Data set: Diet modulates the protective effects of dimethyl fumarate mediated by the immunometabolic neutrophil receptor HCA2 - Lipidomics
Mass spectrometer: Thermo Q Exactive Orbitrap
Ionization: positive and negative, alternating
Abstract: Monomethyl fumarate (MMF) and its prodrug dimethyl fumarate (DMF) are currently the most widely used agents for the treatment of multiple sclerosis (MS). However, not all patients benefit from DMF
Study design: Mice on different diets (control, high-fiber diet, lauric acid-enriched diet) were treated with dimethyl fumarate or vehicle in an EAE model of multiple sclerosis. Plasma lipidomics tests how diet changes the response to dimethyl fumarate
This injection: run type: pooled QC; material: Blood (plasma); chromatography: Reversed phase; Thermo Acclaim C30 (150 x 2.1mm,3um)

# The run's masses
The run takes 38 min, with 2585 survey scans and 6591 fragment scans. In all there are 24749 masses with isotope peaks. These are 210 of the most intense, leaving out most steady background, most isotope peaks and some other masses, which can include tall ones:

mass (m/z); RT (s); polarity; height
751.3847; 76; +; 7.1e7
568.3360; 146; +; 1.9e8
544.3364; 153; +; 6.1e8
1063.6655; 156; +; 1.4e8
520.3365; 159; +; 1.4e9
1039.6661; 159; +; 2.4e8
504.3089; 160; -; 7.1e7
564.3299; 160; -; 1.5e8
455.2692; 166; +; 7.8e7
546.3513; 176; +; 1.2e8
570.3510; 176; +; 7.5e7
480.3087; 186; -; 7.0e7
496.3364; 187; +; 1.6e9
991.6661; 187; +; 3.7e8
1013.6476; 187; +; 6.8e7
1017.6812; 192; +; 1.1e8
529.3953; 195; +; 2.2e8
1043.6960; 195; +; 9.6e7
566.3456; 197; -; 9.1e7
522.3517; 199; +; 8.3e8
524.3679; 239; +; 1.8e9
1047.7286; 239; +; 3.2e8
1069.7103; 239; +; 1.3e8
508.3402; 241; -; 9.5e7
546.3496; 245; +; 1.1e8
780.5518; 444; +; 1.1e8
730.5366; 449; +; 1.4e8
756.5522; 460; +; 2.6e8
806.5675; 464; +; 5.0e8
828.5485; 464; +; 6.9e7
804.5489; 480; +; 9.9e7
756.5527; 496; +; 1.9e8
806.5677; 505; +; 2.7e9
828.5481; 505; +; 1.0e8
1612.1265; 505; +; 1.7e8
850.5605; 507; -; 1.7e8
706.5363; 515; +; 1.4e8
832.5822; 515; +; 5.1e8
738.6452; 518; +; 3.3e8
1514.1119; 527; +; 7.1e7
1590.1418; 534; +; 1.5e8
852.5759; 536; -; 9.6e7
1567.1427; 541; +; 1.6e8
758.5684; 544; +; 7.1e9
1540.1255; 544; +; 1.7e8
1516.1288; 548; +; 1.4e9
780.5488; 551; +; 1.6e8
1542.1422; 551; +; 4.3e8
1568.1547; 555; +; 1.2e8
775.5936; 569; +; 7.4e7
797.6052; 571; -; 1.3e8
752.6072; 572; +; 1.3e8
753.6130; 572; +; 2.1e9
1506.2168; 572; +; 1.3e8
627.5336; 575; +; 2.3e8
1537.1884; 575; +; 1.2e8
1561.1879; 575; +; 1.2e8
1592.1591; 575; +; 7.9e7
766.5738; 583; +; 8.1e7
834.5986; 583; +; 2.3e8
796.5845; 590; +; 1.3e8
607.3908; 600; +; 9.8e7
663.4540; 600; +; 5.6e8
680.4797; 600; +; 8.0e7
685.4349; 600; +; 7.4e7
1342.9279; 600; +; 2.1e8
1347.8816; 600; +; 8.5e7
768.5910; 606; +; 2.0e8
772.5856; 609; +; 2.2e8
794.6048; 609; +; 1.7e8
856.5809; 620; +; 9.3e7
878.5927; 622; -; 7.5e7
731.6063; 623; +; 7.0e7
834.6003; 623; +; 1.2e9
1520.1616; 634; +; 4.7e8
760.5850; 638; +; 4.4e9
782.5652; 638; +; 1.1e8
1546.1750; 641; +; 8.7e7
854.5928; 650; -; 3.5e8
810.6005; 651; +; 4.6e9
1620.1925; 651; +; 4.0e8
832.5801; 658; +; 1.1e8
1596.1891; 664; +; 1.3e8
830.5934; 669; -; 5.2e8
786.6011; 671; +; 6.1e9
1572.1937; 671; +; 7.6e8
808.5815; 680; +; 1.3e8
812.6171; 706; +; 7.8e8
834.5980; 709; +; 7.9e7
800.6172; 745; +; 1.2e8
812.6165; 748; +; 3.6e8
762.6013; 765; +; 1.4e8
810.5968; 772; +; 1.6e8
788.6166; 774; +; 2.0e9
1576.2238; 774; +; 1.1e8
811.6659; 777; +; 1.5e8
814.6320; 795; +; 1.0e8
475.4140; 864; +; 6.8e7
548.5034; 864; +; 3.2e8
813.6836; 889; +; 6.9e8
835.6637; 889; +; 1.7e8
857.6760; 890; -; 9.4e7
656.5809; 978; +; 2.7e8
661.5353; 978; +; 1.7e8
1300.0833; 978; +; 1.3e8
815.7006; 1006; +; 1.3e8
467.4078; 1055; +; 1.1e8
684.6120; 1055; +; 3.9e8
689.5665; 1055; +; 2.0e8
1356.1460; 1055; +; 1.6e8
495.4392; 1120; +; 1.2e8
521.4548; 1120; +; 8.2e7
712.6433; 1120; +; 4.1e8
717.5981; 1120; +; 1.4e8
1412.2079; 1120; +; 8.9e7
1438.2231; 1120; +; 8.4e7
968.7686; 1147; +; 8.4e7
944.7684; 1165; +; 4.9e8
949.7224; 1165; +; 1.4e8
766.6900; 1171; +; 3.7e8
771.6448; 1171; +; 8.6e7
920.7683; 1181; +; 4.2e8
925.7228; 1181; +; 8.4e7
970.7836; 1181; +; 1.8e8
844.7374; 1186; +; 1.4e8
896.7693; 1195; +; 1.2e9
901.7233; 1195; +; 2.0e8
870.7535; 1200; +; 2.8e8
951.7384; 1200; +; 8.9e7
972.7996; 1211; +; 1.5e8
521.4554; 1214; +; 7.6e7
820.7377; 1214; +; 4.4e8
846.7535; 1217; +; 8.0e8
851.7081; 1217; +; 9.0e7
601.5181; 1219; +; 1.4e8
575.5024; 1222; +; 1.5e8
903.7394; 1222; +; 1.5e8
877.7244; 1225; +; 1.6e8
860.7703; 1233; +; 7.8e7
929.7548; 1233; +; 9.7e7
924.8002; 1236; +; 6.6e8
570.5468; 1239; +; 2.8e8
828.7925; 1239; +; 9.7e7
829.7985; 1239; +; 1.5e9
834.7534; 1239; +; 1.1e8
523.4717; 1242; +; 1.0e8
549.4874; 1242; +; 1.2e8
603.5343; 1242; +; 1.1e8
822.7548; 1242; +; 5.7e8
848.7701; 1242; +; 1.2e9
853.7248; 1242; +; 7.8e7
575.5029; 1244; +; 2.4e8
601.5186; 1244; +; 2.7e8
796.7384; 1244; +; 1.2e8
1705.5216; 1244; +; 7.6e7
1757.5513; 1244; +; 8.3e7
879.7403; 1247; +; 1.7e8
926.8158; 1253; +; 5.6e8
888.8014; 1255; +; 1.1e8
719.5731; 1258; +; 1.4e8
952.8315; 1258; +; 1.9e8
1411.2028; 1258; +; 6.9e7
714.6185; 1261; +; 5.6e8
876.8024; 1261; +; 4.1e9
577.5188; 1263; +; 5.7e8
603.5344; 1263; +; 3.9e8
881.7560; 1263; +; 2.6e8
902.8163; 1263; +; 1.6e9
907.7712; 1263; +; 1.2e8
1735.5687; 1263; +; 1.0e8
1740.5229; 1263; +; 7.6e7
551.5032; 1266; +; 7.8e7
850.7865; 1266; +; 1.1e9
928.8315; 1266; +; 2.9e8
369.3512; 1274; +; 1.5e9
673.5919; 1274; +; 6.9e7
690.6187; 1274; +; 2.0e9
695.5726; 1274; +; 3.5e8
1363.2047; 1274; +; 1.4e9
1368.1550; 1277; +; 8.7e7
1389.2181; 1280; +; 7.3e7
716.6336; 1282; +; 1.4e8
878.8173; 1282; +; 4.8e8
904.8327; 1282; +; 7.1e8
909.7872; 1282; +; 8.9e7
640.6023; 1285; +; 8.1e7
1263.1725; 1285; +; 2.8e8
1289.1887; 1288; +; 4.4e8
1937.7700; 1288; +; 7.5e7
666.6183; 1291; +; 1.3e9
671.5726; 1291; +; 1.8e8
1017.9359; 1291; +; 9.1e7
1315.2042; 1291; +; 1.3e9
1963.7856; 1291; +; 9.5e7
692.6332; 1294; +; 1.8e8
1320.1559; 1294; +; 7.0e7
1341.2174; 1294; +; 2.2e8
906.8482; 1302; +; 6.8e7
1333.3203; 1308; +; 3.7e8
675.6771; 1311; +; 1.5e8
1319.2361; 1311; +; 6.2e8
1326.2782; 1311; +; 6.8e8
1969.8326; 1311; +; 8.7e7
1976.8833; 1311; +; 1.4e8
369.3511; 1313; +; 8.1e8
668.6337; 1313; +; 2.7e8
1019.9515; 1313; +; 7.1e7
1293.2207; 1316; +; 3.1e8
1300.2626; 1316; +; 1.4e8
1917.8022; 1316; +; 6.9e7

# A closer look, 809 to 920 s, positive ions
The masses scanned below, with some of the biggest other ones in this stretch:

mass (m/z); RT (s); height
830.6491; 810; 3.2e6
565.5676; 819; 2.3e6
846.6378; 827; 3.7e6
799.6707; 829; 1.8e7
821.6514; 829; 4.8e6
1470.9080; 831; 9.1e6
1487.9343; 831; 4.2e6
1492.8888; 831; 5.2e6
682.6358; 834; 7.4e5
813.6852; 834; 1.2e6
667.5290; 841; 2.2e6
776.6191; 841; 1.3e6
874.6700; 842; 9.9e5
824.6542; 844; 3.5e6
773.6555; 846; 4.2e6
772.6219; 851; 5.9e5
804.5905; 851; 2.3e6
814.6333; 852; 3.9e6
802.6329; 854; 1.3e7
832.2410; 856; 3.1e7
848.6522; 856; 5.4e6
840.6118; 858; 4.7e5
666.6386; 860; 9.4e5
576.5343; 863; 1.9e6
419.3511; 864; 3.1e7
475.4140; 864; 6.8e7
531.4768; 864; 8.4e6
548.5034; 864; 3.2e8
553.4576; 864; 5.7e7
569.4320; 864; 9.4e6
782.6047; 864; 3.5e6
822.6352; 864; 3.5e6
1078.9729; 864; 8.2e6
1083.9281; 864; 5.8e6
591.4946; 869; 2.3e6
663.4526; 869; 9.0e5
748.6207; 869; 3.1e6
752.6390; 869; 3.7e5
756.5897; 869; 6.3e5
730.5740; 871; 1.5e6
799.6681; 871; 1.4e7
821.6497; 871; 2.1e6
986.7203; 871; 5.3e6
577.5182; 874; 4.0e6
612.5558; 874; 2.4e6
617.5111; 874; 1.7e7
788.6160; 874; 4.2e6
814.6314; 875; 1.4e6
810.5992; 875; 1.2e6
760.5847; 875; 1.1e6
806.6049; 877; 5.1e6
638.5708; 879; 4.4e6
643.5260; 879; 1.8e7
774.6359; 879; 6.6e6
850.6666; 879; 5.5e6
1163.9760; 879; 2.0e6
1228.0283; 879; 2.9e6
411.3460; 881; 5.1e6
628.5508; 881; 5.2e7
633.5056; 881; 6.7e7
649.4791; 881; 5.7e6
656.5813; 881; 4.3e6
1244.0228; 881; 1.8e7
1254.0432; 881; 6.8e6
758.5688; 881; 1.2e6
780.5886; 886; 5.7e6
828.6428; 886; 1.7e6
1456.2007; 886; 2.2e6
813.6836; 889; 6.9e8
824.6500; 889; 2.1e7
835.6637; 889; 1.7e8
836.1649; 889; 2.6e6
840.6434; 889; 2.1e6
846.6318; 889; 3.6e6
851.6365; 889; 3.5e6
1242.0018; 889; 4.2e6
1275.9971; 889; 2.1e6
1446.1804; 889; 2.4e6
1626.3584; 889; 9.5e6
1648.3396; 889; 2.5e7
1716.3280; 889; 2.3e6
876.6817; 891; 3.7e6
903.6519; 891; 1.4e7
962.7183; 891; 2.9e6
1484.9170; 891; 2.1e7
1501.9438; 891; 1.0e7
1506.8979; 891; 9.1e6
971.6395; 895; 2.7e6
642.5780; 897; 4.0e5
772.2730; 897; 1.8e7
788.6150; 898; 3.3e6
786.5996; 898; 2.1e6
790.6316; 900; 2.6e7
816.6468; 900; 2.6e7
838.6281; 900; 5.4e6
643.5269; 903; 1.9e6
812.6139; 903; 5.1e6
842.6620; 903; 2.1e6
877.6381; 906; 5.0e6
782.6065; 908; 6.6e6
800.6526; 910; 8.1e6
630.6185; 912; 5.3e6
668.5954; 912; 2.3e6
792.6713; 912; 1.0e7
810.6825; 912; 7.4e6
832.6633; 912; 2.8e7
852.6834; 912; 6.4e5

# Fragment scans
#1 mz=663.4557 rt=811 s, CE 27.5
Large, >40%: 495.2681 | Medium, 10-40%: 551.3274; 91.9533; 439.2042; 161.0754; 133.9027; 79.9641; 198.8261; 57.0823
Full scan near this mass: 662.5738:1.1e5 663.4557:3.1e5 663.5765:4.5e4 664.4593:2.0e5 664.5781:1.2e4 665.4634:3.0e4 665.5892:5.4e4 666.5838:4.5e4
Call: [M+H]+ of C42H63O4P; best candidate, uncertain: Tris(2,4-di-tert-butylphenyl)phosphate, CC(C)(C)c1ccc(OP(=O)(Oc2ccc(C(C)(C)C)cc2C(C)(C)C)Oc2ccc(C(C)(C)C)cc2C(C)(C)C)c(C(C)(C)C)c1. This scan alone may not settle the call. (p = 0.64).
Fragment ions:
439.2042 C26H32O4P+
495.2681 C30H40O4P+
551.3274 C34H48O4P+
Chance of each structure for C42H63O4P [M+H]+:
64% Tris(2,4-di-tert-butylphenyl)phosphate, CC(C)(C)c1ccc(OP(=O)(Oc2ccc(C(C)(C)C)cc2C(C)(C)C)Oc2ccc(C(C)(C)C)cc2C(C)(C)C)c(C(C)(C)C)c1
6% tris(3,5-ditert-butylphenyl) phosphate, CC(C)(C)c1cc(OP(=O)(Oc2cc(C(C)(C)C)cc(C(C)(C)C)c2)Oc2cc(C(C)(C)C)cc(C(C)(C)C)c2)cc(C(C)(C)C)c1
30% not listed

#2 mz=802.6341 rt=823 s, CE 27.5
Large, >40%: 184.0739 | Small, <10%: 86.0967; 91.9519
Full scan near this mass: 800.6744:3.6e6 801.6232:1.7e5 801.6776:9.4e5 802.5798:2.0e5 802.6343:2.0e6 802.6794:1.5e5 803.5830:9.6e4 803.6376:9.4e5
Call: [M+H]+ of PC 37:1, C45H88NO8P (rule-based lipid annotation).
Fragment ions:
86.0967 C5H12N+
184.0739 C5H15NO4P+

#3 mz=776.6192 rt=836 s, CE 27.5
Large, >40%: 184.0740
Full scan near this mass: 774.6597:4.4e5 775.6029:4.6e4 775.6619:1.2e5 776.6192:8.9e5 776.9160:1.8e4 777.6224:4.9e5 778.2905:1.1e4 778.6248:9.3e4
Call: Lipid: PC 35:0 (C43H86NO8P, [M+H]+).
Fragment ions:
184.0740 C5H15NO4P+

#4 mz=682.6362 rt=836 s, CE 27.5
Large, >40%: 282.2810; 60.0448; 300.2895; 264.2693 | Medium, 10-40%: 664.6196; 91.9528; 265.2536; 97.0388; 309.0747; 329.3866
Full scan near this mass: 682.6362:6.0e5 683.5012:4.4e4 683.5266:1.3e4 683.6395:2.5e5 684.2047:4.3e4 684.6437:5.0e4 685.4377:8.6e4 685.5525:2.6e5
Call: Ion C42H84NO5+, likely [M+H]+ of C42H83NO5; structure open. (p = 0.94). Class: Sphingolipids.
Fragment ions:
60.0448 C2H6NO+
264.2693 C18H34N+
265.2536 C18H33O+
282.2810 C18H36NO+
300.2895 C18H38NO2+

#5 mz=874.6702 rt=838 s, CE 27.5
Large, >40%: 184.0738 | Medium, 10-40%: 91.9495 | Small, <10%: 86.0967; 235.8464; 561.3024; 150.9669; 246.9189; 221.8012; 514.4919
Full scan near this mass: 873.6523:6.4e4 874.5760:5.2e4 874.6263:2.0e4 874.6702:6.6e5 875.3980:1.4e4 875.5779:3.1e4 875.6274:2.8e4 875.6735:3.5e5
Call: Lipid: PC O-44:7 (C52H92NO7P, [M+H]+).
Fragment ions:
86.0967 C5H12N+
184.0738 C5H15NO4P+

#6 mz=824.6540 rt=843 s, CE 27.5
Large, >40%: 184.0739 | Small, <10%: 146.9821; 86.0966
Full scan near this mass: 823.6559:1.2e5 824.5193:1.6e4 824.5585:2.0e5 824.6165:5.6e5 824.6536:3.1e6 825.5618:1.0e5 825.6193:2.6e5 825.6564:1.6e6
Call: Lipid PC O-40:4 (C48H90NO7P, [M+H]+); chains and positions are not fixed. (p = 0.93).
Fragment ions:
184.0739 C5H15NO4P+

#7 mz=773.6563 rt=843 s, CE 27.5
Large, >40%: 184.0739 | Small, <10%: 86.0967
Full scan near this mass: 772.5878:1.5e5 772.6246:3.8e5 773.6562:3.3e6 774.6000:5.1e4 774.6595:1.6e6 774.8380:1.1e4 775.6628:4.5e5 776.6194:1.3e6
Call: Lipid SM 39:1;O2 (C44H89N2O6P, [M+H]+); chains and positions are not fixed. (p = 0.97).
Fragment ions:
184.0739 C5H15NO4P+

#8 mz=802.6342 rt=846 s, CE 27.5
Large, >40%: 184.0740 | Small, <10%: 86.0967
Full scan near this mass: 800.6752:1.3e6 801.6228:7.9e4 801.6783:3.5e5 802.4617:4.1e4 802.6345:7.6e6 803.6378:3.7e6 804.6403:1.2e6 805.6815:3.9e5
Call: Lipid PC 37:1 (C45H88NO8P, [M+H]+); chains and positions are not fixed. (p = 1.00).
Fragment ions:
184.0740 C5H15NO4P+

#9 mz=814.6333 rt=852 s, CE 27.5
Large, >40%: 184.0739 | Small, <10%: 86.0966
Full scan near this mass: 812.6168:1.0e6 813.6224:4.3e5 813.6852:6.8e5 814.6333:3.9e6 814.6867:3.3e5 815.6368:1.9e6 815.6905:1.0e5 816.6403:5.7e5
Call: Fragments are those of a phosphatidylcholine. Mass fits PC 38:2, C46H88NO8P, as [M+H]+.
Fragment ions:
184.0739 C5H15NO4P+

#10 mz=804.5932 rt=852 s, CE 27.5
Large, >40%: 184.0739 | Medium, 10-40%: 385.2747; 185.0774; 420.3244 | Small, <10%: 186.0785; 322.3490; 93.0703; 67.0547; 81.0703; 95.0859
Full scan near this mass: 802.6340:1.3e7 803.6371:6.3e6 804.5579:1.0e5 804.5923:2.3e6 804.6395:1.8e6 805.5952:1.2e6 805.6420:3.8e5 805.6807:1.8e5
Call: Composition C47H83NO7P+; not identified further. (p = 0.98). Class: Glycerophospholipids.
Fragment ions:
67.0547 C5H7+
81.0703 C6H9+
93.0703 C7H9+
95.0859 C7H11+
184.0739 C5H15NO4P+
322.3490 C22H44N+

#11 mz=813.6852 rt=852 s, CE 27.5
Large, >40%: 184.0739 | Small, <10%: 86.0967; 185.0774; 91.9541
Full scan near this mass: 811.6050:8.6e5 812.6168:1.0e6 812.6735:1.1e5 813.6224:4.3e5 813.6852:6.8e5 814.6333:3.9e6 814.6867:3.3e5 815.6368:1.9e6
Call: Fragments are those of a sphingomyelin. Mass fits SM 42:2;O2, C47H93N2O6P, as [M+H]+.
Fragment ions:
86.0967 C5H12N+
184.0739 C5H15NO4P+

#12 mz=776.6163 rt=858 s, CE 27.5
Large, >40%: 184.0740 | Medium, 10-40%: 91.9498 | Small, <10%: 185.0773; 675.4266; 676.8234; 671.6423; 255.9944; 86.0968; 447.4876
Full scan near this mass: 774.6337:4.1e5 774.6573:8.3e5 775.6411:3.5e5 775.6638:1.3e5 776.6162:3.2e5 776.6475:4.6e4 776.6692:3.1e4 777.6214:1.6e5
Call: Fragments are those of a phosphatidylcholine. Mass fits PC 35:0, C43H86NO8P, as [M+H]+.
Fragment ions:
184.0740 C5H15NO4P+

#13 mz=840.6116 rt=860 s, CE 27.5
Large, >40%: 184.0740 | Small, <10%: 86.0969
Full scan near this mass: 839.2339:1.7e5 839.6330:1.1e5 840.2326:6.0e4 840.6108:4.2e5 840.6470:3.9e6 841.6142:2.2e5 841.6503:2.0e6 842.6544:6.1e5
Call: Best ion formula, uncertain: C45H88NNaO9P+. This ion alone may not settle the call. (p = 0.68) The spectrum may be mixed.
Fragment ions:
86.0969 C5H12N+

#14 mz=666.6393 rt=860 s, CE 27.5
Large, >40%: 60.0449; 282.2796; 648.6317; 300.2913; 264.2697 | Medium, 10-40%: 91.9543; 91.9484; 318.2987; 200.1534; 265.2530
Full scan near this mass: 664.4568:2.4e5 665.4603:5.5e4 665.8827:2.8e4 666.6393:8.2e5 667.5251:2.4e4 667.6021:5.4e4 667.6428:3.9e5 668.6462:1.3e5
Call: Ion C42H84NO4+, likely [M+H]+ of C42H83NO4; structure open. (p = 0.96). Class: Sphingolipids.
Fragment ions:
60.0449 C2H6NO+
264.2697 C18H34N+
265.2530 C18H33O+
282.2796 C18H36NO+
300.2913 C18H38NO2+
318.2987 C18H40NO3+
648.6317 C42H82NO3+ (H2O lost)

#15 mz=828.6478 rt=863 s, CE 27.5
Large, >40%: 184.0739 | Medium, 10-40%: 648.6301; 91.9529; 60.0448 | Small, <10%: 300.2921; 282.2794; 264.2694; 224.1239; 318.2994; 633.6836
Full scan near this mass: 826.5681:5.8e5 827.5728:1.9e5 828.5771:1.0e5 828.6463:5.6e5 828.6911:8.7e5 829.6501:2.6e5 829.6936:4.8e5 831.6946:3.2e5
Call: Ion C47H91NO8P+, likely [M+H]+ of C47H90NO8P; structure open. (p = 0.96). Class: Glycerophospholipids.
Fragment ions:
60.0448 C2H6NO+
184.0739 C5H15NO4P+
264.2694 C18H34N+
282.2794 C18H36NO+
300.2921 C18H38NO2+
318.2994 C18H40NO3+
648.6301 C42H82NO3+

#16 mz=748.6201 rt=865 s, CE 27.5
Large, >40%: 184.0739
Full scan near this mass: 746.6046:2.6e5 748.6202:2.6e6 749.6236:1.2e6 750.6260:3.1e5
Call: Lipid PC O-34:0 (C42H86NO7P, [M+H]+); chains and positions are not fixed. (p = 0.97).
Fragment ions:
184.0739 C5H15NO4P+

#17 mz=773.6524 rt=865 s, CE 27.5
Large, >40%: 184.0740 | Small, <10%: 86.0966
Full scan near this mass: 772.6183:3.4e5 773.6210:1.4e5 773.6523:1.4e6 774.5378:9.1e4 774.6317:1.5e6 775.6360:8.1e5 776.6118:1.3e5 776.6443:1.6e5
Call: [M+H]+ of SM 39:1;O2, C44H89N2O6P (rule-based lipid annotation).
Fragment ions:
86.0966 C5H12N+
184.0740 C5H15NO4P+

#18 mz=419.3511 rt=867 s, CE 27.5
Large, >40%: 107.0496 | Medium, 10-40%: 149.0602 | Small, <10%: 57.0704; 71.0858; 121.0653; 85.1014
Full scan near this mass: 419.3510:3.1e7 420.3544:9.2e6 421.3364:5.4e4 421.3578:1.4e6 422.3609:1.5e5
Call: Composition C27H47O3+; not identified further. (p = 1.00). Class: Fatty Acyls.
Fragment ions:
57.0704 C4H9+
71.0858 C5H11+
107.0496 C7H7O+
149.0602 C9H9O2+

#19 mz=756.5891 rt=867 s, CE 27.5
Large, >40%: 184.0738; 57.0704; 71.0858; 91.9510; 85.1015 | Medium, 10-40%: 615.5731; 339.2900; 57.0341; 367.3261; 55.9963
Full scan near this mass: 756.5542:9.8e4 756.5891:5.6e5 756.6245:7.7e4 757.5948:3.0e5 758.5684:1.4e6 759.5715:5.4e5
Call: Composition C43H83NO7P+; not identified further. (p = 0.97). Class: Glycerophospholipids.
Fragment ions:
57.0341 C3H5O+
57.0704 C4H9+
71.0858 C5H11+
85.1015 C6H13+
184.0738 C5H15NO4P+
339.2900 C21H39O3+
615.5731 C41H75O3+

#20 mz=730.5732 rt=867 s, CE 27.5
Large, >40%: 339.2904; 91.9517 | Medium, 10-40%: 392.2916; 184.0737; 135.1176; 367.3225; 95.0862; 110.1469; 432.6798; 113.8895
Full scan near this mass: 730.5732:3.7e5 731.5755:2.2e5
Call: Composition C41H81NO7P+; not identified further. (p = 1.00).
Fragment ions:
95.0862 C7H11+
135.1176 C10H15+
184.0737 C5H15NO4P+
339.2904 C21H39O3+
367.3225 C23H43O3+
392.2916 C20H43NO4P+

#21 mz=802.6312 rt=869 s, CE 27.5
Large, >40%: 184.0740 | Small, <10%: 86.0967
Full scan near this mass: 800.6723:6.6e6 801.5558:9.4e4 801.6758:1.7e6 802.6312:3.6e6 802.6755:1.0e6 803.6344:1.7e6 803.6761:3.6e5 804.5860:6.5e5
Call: Fragments are those of a phosphatidylcholine. Mass fits PC 37:1, C45H88NO8P, as [M+H]+.
Fragment ions:
184.0740 C5H15NO4P+

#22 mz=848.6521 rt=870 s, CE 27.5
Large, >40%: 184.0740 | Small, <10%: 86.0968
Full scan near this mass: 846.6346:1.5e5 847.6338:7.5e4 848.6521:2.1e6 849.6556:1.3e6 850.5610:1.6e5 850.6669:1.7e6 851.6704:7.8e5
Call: Level 3: PC O-42:6 | C50H90NO7P | [M+H]+.
Fragment ions:
86.0968 C5H12N+
184.0740 C5H15NO4P+

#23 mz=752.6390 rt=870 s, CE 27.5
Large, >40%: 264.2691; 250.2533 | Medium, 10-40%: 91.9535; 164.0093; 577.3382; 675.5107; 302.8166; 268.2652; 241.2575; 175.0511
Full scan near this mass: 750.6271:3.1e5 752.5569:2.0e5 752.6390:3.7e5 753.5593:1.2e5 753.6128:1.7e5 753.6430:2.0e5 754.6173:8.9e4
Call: Ion C45H86NO7+, likely [M+H-H2O]+ of C45H87NO8; structure open. This scan alone may not settle the call. (p = 0.91).
Fragment ions:
250.2533 C17H32N+
264.2691 C18H34N+
268.2652 C17H34NO+

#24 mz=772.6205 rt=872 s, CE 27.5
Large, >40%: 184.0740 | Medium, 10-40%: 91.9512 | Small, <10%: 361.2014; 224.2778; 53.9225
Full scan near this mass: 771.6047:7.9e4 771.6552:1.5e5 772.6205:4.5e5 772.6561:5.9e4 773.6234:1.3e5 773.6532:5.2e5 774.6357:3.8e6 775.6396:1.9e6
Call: Level 3: PC O-36:2 | C44H86NO7P | [M+H]+. Only the total of carbons and double bonds is known.
Fragment ions:
184.0740 C5H15NO4P+

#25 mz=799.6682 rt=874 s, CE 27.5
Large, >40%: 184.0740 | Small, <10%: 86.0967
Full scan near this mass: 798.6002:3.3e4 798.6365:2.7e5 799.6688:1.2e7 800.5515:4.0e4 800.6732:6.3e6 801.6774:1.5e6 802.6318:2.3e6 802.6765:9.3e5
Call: SM 41:2;O2, C46H91N2O6P, [M+H]+; sphingomyelin by its class-specific fragments.
Fragment ions:
184.0740 C5H15NO4P+

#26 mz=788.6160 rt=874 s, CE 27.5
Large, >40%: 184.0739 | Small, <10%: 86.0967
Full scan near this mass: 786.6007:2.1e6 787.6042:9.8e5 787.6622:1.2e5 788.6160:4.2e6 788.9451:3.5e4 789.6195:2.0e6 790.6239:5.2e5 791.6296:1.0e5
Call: Ion C44H87NO8P+, likely [M+H]+ of C44H86NO8P; structure open. (p = 0.99).
Fragment ions:
184.0739 C5H15NO4P+

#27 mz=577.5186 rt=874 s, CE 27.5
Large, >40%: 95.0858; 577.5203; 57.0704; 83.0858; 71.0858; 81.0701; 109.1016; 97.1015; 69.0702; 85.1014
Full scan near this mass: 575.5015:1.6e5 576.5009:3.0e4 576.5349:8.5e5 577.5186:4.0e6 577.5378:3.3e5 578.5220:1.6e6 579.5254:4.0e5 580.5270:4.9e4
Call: Best ion formula, uncertain: C37H69O4+.
Fragment ions:
57.0704 C4H9+
69.0702 C5H9+
71.0858 C5H11+
81.0701 C6H9+
83.0858 C6H11+
85.1014 C6H13+
95.0858 C7H11+
97.1015 C7H13+
109.1016 C8H13+
577.5203 precursor

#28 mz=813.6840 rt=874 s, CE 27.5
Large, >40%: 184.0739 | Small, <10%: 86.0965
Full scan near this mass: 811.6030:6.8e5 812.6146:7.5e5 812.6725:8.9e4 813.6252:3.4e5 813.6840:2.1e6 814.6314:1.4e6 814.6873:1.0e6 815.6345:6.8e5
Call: [M+H]+ of SM 42:2;O2, C47H93N2O6P (rule-based lipid annotation).
Fragment ions:
184.0739 C5H15NO4P+

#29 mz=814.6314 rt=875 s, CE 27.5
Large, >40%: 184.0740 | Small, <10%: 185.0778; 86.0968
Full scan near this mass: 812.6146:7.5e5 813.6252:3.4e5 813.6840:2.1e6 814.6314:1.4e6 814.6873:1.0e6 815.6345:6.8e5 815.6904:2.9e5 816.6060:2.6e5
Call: Level 3: PC 38:2 | C46H88NO8P | [M+H]+. Sum composition; the individual chains are not resolved.
Fragment ions:
184.0740 C5H15NO4P+

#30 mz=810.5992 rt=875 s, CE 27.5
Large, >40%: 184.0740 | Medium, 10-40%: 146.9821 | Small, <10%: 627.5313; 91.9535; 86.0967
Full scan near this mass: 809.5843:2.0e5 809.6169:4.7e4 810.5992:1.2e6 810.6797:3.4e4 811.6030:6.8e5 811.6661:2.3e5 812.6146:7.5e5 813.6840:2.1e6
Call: Composition C44H86NNaO8P+; not identified further. (p = 0.95). Class: Glycerophospholipids.
Fragment ions:
86.0967 C5H12N+
146.9821 C2H5NaO4P+

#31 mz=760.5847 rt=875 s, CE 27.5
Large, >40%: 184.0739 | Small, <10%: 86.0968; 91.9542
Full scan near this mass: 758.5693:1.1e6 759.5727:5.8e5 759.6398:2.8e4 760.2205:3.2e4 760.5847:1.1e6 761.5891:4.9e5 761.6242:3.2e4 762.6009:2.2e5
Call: phosphatidylcholine; PC 34:1; C42H82NO8P; [M+H]+. Sum composition; the individual chains are not resolved.
Fragment ions:
184.0739 C5H15NO4P+

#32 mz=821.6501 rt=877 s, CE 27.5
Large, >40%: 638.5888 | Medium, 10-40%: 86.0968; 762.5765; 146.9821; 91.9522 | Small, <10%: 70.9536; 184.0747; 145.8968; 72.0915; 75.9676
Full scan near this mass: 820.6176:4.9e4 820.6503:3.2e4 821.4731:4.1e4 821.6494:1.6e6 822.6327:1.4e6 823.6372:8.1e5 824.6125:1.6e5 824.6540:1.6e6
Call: Appears at about the same time as scan 25, and the two masses fit one molecule, C46H91N2O6P, as [M+H]+ there and [M+Na]+ here. Lipid SM 41:2;O2 (C46H91N2O6P, [M+Na]+); chains and positions are not fixed. (p = 0.97).
Fragment ions:
86.0968 C5H12N+
146.9821 C2H5NaO4P+
762.5765 C43H82NNaO6P+ (C3H9N lost)

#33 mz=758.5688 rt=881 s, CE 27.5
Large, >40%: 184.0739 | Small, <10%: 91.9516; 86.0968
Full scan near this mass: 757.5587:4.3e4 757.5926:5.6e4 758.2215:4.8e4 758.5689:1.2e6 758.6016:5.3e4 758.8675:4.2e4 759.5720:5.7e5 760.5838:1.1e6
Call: PC 34:2, C42H80NO8P, [M+H]+; phosphatidylcholine by its class-specific fragments.
Fragment ions:
184.0739 C5H15NO4P+

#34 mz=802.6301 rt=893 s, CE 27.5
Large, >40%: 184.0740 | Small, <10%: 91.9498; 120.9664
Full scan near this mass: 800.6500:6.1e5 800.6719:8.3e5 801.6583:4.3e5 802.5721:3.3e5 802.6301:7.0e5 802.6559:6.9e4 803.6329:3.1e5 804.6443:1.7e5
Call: [M+H]+ of PC 37:1, C45H88NO8P (rule-based lipid annotation).
Fragment ions:
184.0740 C5H15NO4P+

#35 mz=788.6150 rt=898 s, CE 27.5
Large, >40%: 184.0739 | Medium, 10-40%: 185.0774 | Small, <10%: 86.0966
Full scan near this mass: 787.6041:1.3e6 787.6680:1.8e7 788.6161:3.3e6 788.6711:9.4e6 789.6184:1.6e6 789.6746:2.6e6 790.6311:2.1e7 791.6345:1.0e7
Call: Ion C44H87NO8P+, likely [M+H]+ of C44H86NO8P; structure open. (p = 0.99).
Fragment ions:
184.0739 C5H15NO4P+

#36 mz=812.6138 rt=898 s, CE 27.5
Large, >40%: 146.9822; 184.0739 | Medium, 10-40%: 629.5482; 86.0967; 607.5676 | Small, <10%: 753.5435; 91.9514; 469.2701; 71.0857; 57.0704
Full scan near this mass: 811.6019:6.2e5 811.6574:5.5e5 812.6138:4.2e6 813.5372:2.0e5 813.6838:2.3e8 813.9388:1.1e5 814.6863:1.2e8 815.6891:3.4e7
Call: Best ion formula, uncertain: C46H87NO8P+. The call may need more than this one scan. (p = 0.70).
Fragment ions:
86.0967 C5H12N+
184.0739 C5H15NO4P+
469.2701 C25H42O6P+
607.5676 C39H75O4+
753.5435 C43H78O8P+ (C3H9N lost)

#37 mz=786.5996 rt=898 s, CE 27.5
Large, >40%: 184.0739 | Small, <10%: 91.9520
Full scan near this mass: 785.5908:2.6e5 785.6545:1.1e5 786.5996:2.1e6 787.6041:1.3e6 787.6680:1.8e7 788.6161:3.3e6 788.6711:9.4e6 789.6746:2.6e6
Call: Composition C44H85NO8P+; not identified further. (p = 1.00). Class: Glycerophospholipids.
Fragment ions:
184.0739 C5H15NO4P+

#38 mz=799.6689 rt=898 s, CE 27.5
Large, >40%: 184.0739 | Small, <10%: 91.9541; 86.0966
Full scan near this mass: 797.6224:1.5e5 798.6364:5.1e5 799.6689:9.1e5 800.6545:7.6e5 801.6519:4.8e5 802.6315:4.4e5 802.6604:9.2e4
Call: Level 3: SM 41:2;O2 | C46H91N2O6P | [M+H]+.
Fragment ions:
86.0966 C5H12N+
184.0739 C5H15NO4P+

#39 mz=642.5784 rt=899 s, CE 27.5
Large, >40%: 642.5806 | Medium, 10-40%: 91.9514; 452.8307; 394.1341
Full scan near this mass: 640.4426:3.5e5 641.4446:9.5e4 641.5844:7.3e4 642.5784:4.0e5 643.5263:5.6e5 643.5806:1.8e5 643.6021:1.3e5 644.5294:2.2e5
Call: Composition C40H77NNaO3+; not identified further. This ion alone may not settle the call.

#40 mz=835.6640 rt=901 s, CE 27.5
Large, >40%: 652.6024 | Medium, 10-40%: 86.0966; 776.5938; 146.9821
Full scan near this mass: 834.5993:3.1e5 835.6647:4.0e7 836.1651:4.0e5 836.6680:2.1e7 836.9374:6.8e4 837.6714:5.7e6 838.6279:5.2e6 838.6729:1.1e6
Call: This mass peaks at the same time as that of scan 28, and together they fit one molecule, C47H93N2O6P, as [M+H]+ there and [M+Na]+ here. Lipid SM 42:2;O2 (C47H93N2O6P, [M+Na]+); chains and positions are not fixed. (p = 0.96).
Fragment ions:
86.0966 C5H12N+
146.9821 C2H5NaO4P+
776.5938 C44H84NNaO6P+ (C3H9N lost)

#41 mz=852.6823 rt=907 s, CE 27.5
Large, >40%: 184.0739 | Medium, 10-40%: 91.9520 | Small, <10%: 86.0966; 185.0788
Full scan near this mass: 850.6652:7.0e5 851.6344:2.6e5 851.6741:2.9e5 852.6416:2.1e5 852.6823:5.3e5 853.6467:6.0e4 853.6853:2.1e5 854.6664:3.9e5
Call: Ion C50H95NO7P+, likely [M+H]+ of C50H94NO7P; structure open. (p = 0.82).
Fragment ions:
86.0966 C5H12N+
184.0739 C5H15NO4P+

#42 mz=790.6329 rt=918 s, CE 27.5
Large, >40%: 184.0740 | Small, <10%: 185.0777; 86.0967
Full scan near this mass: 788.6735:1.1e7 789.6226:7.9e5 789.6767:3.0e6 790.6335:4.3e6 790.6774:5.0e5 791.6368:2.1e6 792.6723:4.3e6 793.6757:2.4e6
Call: Level 3: PC 36:0 | C44H88NO8P | [M+H]+. Only the total of carbons and double bonds is known.
Fragment ions:
184.0740 C5H15NO4P+

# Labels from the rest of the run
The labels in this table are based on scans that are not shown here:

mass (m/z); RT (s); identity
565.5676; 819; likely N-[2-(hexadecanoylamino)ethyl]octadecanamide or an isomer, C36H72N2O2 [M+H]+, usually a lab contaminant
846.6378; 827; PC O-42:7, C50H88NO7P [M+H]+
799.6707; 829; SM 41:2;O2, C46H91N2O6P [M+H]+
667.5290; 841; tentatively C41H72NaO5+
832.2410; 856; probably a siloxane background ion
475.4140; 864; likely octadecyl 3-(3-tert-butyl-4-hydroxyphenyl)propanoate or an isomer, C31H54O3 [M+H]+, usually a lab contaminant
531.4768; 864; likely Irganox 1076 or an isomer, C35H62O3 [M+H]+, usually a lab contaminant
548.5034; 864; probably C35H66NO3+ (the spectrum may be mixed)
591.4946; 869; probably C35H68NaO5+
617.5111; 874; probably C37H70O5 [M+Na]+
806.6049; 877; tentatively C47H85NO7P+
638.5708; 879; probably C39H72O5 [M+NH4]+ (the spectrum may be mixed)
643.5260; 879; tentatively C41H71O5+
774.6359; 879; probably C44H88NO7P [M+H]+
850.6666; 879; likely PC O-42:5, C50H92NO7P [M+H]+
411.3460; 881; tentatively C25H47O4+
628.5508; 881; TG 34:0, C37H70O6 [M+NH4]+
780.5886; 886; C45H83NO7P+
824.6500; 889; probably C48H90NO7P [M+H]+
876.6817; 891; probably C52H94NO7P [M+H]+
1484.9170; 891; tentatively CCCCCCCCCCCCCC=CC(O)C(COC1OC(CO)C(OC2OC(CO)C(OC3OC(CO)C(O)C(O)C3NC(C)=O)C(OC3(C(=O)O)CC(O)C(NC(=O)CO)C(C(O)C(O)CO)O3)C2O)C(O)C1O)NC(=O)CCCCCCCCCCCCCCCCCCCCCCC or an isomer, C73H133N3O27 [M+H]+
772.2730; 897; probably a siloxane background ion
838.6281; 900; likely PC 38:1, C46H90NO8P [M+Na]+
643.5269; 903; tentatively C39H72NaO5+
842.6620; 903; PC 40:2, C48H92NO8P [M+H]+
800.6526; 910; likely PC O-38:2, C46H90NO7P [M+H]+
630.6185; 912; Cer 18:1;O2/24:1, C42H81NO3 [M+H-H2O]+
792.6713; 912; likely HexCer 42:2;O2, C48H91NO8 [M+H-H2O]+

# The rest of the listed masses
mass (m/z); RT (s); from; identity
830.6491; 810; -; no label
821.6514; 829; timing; probably [M+Na]+ of the molecule that gives 799.6707 (SM 41:2;O2)
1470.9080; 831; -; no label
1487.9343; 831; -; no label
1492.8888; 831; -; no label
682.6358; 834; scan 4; probably C42H83NO5 [M+H]+
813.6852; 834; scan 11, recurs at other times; SM 42:2;O2, C47H93N2O6P [M+H]+ (perhaps background, or a peak's tail)
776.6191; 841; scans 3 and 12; PC 35:0, C43H86NO8P [M+H]+
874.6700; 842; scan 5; PC O-44:7, C52H92NO7P [M+H]+
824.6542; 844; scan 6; PC O-40:4, C48H90NO7P [M+H]+
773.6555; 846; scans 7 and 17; SM 39:1;O2, C44H89N2O6P [M+H]+
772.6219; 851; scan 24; PC O-36:2, C44H86NO7P [M+H]+
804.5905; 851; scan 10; C47H83NO7P+
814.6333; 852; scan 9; PC 38:2, C46H88NO8P [M+H]+
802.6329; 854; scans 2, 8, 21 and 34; PC 37:1, C45H88NO8P [M+H]+
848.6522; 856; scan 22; PC O-42:6, C50H90NO7P [M+H]+
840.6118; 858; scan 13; tentatively C45H88NNaO9P+ (the spectrum may be mixed)
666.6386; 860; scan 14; probably C42H83NO4 [M+H]+
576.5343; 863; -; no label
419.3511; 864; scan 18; C27H47O3+
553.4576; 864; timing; probably [M+Na]+ of the molecule that gives 531.4768 (likely Irganox 1076 or an isomer), usually a lab contaminant
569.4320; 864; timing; probably [M+K]+ of the molecule that gives 531.4768 (likely Irganox 1076 or an isomer), usually a lab contaminant
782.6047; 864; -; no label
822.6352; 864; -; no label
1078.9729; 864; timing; probably [2M+NH4]+ of the molecule that gives 548.5034 (C35H62O3)
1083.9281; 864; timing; probably [2M+Na]+ of the molecule that gives 531.4768 (likely Irganox 1076 or an isomer), usually a lab contaminant
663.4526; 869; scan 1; tentatively Tris(2,4-di-tert-butylphenyl)phosphate, C42H63O4P [M+H]+, usually a lab contaminant
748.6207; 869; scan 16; PC O-34:0, C42H86NO7P [M+H]+
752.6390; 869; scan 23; probably C45H87NO8 [M+H-H2O]+
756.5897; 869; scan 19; C43H83NO7P+
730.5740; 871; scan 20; C41H81NO7P+
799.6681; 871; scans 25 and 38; SM 41:2;O2, C46H91N2O6P [M+H]+
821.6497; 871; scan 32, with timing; probably [M+Na]+ of the molecule that gives 799.6681 (SM 41:2;O2)
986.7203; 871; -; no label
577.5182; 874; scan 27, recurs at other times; tentatively C37H69O4+ (perhaps background, or a peak's tail)
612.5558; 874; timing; probably [M+NH4]+ of the molecule that gives 617.5111 (C37H70O5)
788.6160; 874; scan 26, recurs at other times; probably C44H86NO8P [M+H]+ (perhaps background, or a peak's tail)
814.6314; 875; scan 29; PC 38:2, C46H88NO8P [M+H]+
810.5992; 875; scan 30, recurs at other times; C44H86NNaO8P+ (perhaps background, or a peak's tail)
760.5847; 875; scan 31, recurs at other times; PC 34:1, C42H82NO8P [M+H]+ (perhaps background, or a peak's tail)
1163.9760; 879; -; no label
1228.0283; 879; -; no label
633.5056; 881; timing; probably [M+Na]+ of the molecule that gives 628.5508 (TG 34:0)
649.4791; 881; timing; probably [M+K]+ of the molecule that gives 628.5508 (TG 34:0)
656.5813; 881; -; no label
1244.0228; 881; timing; probably [2M+Na]+ of the molecule that gives 628.5508 (TG 34:0)
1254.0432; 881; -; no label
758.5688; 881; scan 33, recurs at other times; PC 34:2, C42H80NO8P [M+H]+ (perhaps background, or a peak's tail)
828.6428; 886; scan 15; probably C47H90NO8P [M+H]+
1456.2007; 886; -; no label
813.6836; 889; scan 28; SM 42:2;O2, C47H93N2O6P [M+H]+
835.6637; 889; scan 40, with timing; probably [M+Na]+ of the molecule that gives 813.6836 (SM 42:2;O2)
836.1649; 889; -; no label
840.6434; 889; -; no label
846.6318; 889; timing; probably [M+Na]+ of the molecule that gives 824.6500 (C48H90NO7P)
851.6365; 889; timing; probably [M+K]+ of the molecule that gives 813.6836 (SM 42:2;O2)
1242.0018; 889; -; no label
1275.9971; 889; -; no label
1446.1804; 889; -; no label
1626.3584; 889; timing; probably [2M+H]+ of the molecule that gives 813.6836 (SM 42:2;O2)
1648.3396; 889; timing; probably [2M+Na]+ of the molecule that gives 813.6836 (SM 42:2;O2)
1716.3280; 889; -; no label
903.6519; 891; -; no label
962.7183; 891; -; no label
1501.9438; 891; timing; probably [M+NH4]+ of the molecule that gives 1484.9170 (C73H133N3O27)
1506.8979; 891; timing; probably [M+Na]+ of the molecule that gives 1484.9170 (C73H133N3O27)
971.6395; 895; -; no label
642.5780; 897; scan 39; probably C40H77NNaO3+
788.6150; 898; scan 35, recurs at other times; probably C44H86NO8P [M+H]+ (perhaps background, or a peak's tail)
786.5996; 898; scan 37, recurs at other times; C44H85NO8P+ (perhaps background, or a peak's tail)
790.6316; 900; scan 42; PC 36:0, C44H88NO8P [M+H]+
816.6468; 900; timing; probably [M+H]+ of the molecule that gives 838.6281 (likely PC 38:1)
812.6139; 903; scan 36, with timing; tentatively C46H87NO8P+, though it may just be [M+Na]+ of the molecule that gives 790.6316 (PC 36:0)
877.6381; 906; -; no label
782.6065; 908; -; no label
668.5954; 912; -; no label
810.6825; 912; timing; probably [M+H]+ of the molecule that gives 792.6713 (likely HexCer 42:2;O2)
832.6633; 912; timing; probably [M+Na]+ of the molecule that gives 792.6713 (likely HexCer 42:2;O2)
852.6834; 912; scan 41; probably C50H94NO7P [M+H]+

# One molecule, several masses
- At 829 s, 2 masses probably come from one molecule, SM 41:2;O2 (C46H91N2O6P): 799.6707 [M+H]+ and 821.6514 [M+Na]+.
- At 864 s, 4 masses probably come from one molecule, likely Irganox 1076 or an isomer (C35H62O3), usually a lab contaminant: 531.4768 [M+H]+, 553.4576 [M+Na]+, 569.4320 [M+K]+ and 1083.9281 [2M+Na]+.
- At 864 s, 2 masses probably come from one molecule, C35H62O3: 548.5034 [M+NH4]+ and 1078.9729 [2M+NH4]+.
- At 871 s, 2 masses probably come from one molecule, SM 41:2;O2 (C46H91N2O6P): 799.6681 [M+H]+ and 821.6497 [M+Na]+.
- At 874 s, 2 masses probably come from one molecule, C37H70O5: 617.5111 [M+Na]+ and 612.5558 [M+NH4]+.
- At 881 s, 4 masses probably come from one molecule, TG 34:0 (C37H70O6): 628.5508 [M+NH4]+, 633.5056 [M+Na]+, 649.4791 [M+K]+ and 1244.0228 [2M+Na]+.
- At 889 s, 5 masses probably come from one molecule, SM 42:2;O2 (C47H93N2O6P): 813.6836 [M+H]+, 835.6637 [M+Na]+, 851.6365 [M+K]+, 1626.3584 [2M+H]+ and 1648.3396 [2M+Na]+.
- At 889 s, 2 masses probably come from one molecule, C48H90NO7P: 824.6500 [M+H]+ and 846.6318 [M+Na]+.
- At 891 s, 3 masses probably come from one molecule, tentatively CCCCCCCCCCCCCC=CC(O)C(COC1OC(CO)C(OC2OC(CO)C(OC3OC(CO)C(O)C(O)C3NC(C)=O)C(OC3(C(=O)O)CC(O)C(NC(=O)CO)C(C(O)C(O)CO)O3)C2O)C(O)C1O)NC(=O)CCCCCCCCCCCCCCCCCCCCCCC or an isomer (C73H133N3O27): 1484.9170 [M+H]+, 1506.8979 [M+Na]+ and 1501.9438 [M+NH4]+.
- At 900 s, 2 masses probably come from one molecule, likely PC 38:1 (C46H90NO8P): 838.6281 [M+Na]+ and 816.6468 [M+H]+.
- At 912 s, 3 masses probably come from one molecule, likely HexCer 42:2;O2 (C48H91NO8): 792.6713 [M+H-H2O]+, 810.6825 [M+H]+ and 832.6633 [M+Na]+.